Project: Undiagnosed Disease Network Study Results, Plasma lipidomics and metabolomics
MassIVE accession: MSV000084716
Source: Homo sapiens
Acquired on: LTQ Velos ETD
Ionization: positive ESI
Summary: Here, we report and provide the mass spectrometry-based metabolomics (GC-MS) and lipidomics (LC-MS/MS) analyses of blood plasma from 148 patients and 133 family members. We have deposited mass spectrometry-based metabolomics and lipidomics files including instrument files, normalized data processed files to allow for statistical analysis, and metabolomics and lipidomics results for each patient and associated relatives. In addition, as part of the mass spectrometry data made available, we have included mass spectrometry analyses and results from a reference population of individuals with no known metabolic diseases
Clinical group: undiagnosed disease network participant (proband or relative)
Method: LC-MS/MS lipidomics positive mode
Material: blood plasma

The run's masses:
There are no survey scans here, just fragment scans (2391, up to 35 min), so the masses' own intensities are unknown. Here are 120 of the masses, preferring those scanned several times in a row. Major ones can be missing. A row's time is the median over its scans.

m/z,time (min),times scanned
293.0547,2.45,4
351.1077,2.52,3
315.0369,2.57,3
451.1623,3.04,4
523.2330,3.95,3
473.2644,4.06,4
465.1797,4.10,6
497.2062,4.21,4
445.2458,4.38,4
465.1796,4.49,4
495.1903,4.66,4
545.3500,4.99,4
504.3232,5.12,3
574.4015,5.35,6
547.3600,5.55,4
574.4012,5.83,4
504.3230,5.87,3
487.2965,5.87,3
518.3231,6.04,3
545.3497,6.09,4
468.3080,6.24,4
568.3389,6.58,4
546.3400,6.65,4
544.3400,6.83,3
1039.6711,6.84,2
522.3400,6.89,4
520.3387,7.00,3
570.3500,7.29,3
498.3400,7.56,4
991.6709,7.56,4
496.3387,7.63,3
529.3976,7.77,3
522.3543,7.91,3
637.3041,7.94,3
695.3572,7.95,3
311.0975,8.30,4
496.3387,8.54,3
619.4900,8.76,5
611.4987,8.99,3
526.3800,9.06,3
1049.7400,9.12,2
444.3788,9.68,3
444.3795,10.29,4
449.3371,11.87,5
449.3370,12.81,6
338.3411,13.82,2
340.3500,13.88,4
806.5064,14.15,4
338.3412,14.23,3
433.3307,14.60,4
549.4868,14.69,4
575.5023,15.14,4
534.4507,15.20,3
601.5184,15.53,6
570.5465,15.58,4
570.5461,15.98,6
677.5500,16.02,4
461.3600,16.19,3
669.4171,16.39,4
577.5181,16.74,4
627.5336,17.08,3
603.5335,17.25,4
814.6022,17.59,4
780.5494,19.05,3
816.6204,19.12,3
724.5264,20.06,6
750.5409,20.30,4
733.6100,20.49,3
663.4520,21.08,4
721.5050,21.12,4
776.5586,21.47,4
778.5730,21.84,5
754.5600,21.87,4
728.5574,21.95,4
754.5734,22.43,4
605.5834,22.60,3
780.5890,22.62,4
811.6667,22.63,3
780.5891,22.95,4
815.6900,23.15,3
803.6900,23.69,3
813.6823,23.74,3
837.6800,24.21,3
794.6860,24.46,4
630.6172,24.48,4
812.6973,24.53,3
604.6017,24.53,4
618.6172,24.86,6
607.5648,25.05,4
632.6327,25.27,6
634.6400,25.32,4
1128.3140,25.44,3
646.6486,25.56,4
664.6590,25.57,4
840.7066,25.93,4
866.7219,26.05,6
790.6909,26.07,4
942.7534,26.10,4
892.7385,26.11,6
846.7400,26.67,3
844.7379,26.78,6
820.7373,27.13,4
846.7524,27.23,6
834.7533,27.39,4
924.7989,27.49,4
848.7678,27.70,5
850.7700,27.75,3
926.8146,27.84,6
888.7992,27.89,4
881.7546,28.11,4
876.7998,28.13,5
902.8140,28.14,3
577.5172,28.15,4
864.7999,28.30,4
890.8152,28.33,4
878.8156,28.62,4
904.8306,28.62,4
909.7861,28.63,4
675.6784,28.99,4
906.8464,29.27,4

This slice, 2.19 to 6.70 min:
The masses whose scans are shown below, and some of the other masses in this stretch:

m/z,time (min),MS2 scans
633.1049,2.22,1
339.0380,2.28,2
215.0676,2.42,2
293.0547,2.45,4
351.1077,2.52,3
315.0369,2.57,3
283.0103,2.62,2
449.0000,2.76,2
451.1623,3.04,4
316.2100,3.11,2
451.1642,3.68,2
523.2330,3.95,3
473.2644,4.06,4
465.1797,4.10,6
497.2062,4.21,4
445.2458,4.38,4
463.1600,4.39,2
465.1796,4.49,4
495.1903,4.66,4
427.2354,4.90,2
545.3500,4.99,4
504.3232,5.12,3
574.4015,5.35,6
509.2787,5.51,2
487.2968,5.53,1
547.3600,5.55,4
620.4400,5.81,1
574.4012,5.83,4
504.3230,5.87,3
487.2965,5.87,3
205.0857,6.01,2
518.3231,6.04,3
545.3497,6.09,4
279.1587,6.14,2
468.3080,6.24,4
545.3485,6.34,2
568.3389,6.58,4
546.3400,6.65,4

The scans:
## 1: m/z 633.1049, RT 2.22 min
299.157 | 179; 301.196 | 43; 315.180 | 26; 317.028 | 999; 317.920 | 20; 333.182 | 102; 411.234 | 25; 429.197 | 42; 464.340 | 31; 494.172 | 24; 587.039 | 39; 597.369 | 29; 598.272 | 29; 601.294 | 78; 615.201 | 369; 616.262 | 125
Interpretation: Tentative composition C26H26NaO17+. Confidence 0.52.

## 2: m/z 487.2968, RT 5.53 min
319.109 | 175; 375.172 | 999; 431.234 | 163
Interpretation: Precursor loses C4H8 to 431.234. [M+H]+ of C29H43O4P; best candidate, uncertain: CC(C)(C)c1cc2c(c(C(C)(C)C)c1)OP(=O)(O)Oc1c(cc(C(C)(C)C)cc1C(C)(C)C)C2. Confidence 0.54.
Possible structures for C29H43O4P [M+H]+ (probability): CC(C)(C)c1cc2c(c(C(C)(C)C)c1)OP(=O)(O)Oc1c(cc(C(C)(C)C)cc1C(C)(C)C)C2 (0.54); CC(C)(C)c1ccc2c(C(C)(C)C)c1Cc1c(C(C)(C)C)ccc(c1C(C)(C)C)OP(=O)(O)O2 (0.04); COP1(=O)Oc2c(cc(C(C)(C)C)cc2C(C)(C)C)-c2cc(C(C)(C)C)cc(C(C)(C)C)c2O1 (0.04); CC(C)(C)c1cc2c(c(C(C)(C)C)c1)Cc1c(cc(C(C)(C)C)cc1C(C)(C)C)OP(=O)(O)O2 (0.04); other (0.34)

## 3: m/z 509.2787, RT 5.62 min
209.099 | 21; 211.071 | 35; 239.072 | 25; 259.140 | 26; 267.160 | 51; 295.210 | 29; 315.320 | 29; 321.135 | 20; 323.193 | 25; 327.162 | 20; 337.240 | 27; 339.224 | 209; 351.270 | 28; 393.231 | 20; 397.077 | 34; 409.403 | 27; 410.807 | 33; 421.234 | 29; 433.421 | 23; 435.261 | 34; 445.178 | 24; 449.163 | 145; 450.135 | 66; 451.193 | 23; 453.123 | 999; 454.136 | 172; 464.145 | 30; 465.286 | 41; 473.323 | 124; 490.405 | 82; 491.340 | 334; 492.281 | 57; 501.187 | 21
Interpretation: Comes out with scan 2, and the two masses fit one molecule, C29H43O4P, as [M+H]+ there and [M+Na]+ here. That would make the ion C29H43NaO4P+.

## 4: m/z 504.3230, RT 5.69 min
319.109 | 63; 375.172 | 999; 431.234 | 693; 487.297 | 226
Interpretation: Precursor loses NH3 to 487.297. Assigned ions: 487.297 C29H44O4P+, 431.234 C25H36O4P+, 375.172 C21H28O4P+, 319.109 C17H20O4P+. Tentative composition C29H47NO4P+. Confidence 0.59.
Possible structures for C29H43O4P [M+NH4]+ (probability): CC(C)(C)c1cc2c(c(C(C)(C)C)c1)OP(=O)(O)Oc1c(cc(C(C)(C)C)cc1C(C)(C)C)C2 (0.47); other (0.53)

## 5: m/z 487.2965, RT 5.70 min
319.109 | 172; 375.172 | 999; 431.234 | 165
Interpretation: Precursor loses C4H8 to 431.234. [M+H]+ of C29H43O4P; best candidate, uncertain: CC(C)(C)c1cc2c(c(C(C)(C)C)c1)OP(=O)(O)Oc1c(cc(C(C)(C)C)cc1C(C)(C)C)C2. Confidence 0.53.
Possible structures for C29H43O4P [M+H]+ (probability): CC(C)(C)c1cc2c(c(C(C)(C)C)c1)OP(=O)(O)Oc1c(cc(C(C)(C)C)cc1C(C)(C)C)C2 (0.53); CC(C)(C)c1ccc2c(C(C)(C)C)c1Cc1c(C(C)(C)C)ccc(c1C(C)(C)C)OP(=O)(O)O2 (0.04); COP1(=O)Oc2c(cc(C(C)(C)C)cc2C(C)(C)C)-c2cc(C(C)(C)C)cc(C(C)(C)C)c2O1 (0.04); CC(C)(C)c1cc2c(c(C(C)(C)C)c1)Cc1c(cc(C(C)(C)C)cc1C(C)(C)C)OP(=O)(O)O2 (0.04); other (0.35)

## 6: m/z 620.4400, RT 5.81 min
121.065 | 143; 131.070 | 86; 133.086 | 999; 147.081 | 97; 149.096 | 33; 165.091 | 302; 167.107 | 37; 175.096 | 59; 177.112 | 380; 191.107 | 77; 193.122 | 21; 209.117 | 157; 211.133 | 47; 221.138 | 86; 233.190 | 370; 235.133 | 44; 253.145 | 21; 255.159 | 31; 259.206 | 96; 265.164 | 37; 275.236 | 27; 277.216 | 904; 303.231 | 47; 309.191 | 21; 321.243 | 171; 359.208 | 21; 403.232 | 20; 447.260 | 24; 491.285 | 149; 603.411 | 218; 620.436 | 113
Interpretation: Fragments with one fitting formula: 165.091 C10H13O2+, 133.086 C6H13O3+, 131.070 C6H11O3+, 121.065 C8H9O+. Commonly read as 133.086 (polyethylene glycol unit), though other structures fit. Formula candidates: C38H58N3O4+, score 0.50. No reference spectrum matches.

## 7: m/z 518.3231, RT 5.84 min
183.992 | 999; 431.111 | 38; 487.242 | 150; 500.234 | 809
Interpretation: Tentative composition C26H49NO7P+. Confidence 0.53.

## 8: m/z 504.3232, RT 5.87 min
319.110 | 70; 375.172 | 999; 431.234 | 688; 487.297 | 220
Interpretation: Comes out with scan 5, and the two masses fit one molecule, C29H43O4P, as [M+H]+ there and [M+NH4]+ here. So this ion is probably C29H47NO4P+.
Possible structures for C29H43O4P [M+NH4]+ (probability): CC(C)(C)c1cc2c(c(C(C)(C)C)c1)OP(=O)(O)Oc1c(cc(C(C)(C)C)cc1C(C)(C)C)C2 (0.47); other (0.53)

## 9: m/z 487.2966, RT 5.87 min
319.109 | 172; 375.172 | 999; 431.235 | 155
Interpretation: Precursor loses C4H8 to 431.235. Fragments: 431.235 C25H36O4P+, 375.172 C21H28O4P+, 319.109 C17H20O4P+. [M+H]+ of C29H43O4P; best candidate, uncertain: CC(C)(C)c1cc2c(c(C(C)(C)C)c1)OP(=O)(O)Oc1c(cc(C(C)(C)C)cc1C(C)(C)C)C2. Confidence 0.54.
Possible structures for C29H43O4P [M+H]+ (probability): CC(C)(C)c1cc2c(c(C(C)(C)C)c1)OP(=O)(O)Oc1c(cc(C(C)(C)C)cc1C(C)(C)C)C2 (0.54); CC(C)(C)c1ccc2c(C(C)(C)C)c1Cc1c(C(C)(C)C)ccc(c1C(C)(C)C)OP(=O)(O)O2 (0.04); COP1(=O)Oc2c(cc(C(C)(C)C)cc2C(C)(C)C)-c2cc(C(C)(C)C)cc(C(C)(C)C)c2O1 (0.04); CC(C)(C)c1cc2c(c(C(C)(C)C)c1)Cc1c(cc(C(C)(C)C)cc1C(C)(C)C)OP(=O)(O)O2 (0.04); other (0.34)

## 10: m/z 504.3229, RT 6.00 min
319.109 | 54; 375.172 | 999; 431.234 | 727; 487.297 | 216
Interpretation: This mass peaks at the same time as that of scan 5, and the two masses fit one molecule, C29H43O4P, as [M+H]+ there and [M+NH4]+ here. That would make the ion C29H47NO4P+.
Possible structures for C29H43O4P [M+NH4]+ (probability): CC(C)(C)c1cc2c(c(C(C)(C)C)c1)OP(=O)(O)Oc1c(cc(C(C)(C)C)cc1C(C)(C)C)C2 (0.47); other (0.53)

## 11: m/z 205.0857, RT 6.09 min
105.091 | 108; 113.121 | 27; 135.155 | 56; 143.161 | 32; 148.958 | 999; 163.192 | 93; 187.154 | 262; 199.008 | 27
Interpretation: Tentative composition C12H13O3+. This scan alone may not settle the call. Much of the strong signal is not assigned to this ion.

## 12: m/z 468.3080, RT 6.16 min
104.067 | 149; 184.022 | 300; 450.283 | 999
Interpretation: Ion formula C22H47NO7P+; adduct and structure open. This scan alone may not settle the call. Much of the strong signal is not assigned to this ion.

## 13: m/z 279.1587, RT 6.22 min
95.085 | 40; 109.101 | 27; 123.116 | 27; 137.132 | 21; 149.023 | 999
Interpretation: [M+H]+ of C16H22O4; a weak lead is Dibutyl phthalate, CCCCOC(=O)c1ccccc1C(=O)OCCCC or something close to it. Confidence 0.52. Likely class: Benzene and substituted derivatives.

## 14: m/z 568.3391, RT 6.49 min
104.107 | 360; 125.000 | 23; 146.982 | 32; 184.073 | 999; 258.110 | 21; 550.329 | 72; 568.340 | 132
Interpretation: Assigned product ions: 184.073 C5H15NO4P+, 104.107 C5H14NO+. Likely the lipid LPC 22:6 (C30H50NO7P, [M+H]+). Confidence 0.84.

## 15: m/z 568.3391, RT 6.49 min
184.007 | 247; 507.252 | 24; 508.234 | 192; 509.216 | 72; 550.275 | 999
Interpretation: Tentative composition C30H51NO7P+. Much of the strong signal is not assigned to this ion.

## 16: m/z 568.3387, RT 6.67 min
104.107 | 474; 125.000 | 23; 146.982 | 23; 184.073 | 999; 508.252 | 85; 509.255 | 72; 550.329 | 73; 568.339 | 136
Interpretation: Fragment formulas: 184.073 C5H15NO4P+, 104.107 C5H14NO+. A weak lead: LPC 22:6, C30H50NO7P, [M+H]+. Confidence 0.56.

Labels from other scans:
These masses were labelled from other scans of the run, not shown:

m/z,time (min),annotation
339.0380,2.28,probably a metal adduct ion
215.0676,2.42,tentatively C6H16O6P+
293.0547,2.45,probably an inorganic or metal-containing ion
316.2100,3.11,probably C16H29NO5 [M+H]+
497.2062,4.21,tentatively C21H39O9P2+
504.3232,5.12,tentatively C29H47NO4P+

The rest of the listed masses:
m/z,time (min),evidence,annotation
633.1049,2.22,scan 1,tentatively C26H26NaO17+
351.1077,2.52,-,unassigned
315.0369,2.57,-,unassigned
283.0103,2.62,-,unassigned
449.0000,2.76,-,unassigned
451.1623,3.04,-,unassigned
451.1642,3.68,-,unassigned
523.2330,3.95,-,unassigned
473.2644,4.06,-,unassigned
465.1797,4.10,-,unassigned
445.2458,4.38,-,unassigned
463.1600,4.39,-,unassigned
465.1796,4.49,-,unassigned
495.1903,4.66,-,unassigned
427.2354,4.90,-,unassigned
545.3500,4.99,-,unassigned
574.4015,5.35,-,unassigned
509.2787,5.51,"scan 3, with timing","probably [M+Na]+ of the molecule that gives 487.2968 (C29H43O4P), usually a lab contaminant"
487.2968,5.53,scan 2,"tentatively CC(C)(C)c1cc2c(c(C(C)(C)C)c1)OP(=O)(O)Oc1c(cc(C(C)(C)C)cc1C(C)(C)C)C2, C29H43O4P [M+H]+, usually a lab contaminant"
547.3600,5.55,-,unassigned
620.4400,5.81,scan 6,unassigned
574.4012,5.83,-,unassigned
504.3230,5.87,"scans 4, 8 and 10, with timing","probably [M+NH4]+ of the molecule that gives 487.2965 (C29H43O4P), usually a lab contaminant"
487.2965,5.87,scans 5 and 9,"tentatively CC(C)(C)c1cc2c(c(C(C)(C)C)c1)OP(=O)(O)Oc1c(cc(C(C)(C)C)cc1C(C)(C)C)C2, C29H43O4P [M+H]+, usually a lab contaminant"
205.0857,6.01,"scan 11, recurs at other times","tentatively C12H13O3+ (the spectrum may be mixed) (perhaps background, or a peak's tail)"
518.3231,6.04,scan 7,tentatively C26H49NO7P+
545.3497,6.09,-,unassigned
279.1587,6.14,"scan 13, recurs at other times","tentatively Dibutyl phthalate or an isomer, C16H22O4 [M+H]+, usually a lab contaminant (perhaps background, or a peak's tail)"
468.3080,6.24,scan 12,probably C22H47NO7P+ (the spectrum may be mixed)
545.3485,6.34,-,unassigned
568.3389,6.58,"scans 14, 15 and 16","likely LPC 22:6, C30H50NO7P [M+H]+"
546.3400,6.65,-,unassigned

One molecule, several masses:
- At 5.53 min, 2 masses probably come from one molecule, tentatively CC(C)(C)c1cc2c(c(C(C)(C)C)c1)OP(=O)(O)Oc1c(cc(C(C)(C)C)cc1C(C)(C)C)C2 (C29H43O4P), usually a lab contaminant: 487.2968 [M+H]+ and 509.2787 [M+Na]+.
- At 5.87 min, 2 masses probably come from one molecule, tentatively CC(C)(C)c1cc2c(c(C(C)(C)C)c1)OP(=O)(O)Oc1c(cc(C(C)(C)C)cc1C(C)(C)C)C2 (C29H43O4P), usually a lab contaminant: 487.2965 [M+H]+ and 504.3230 [M+NH4]+.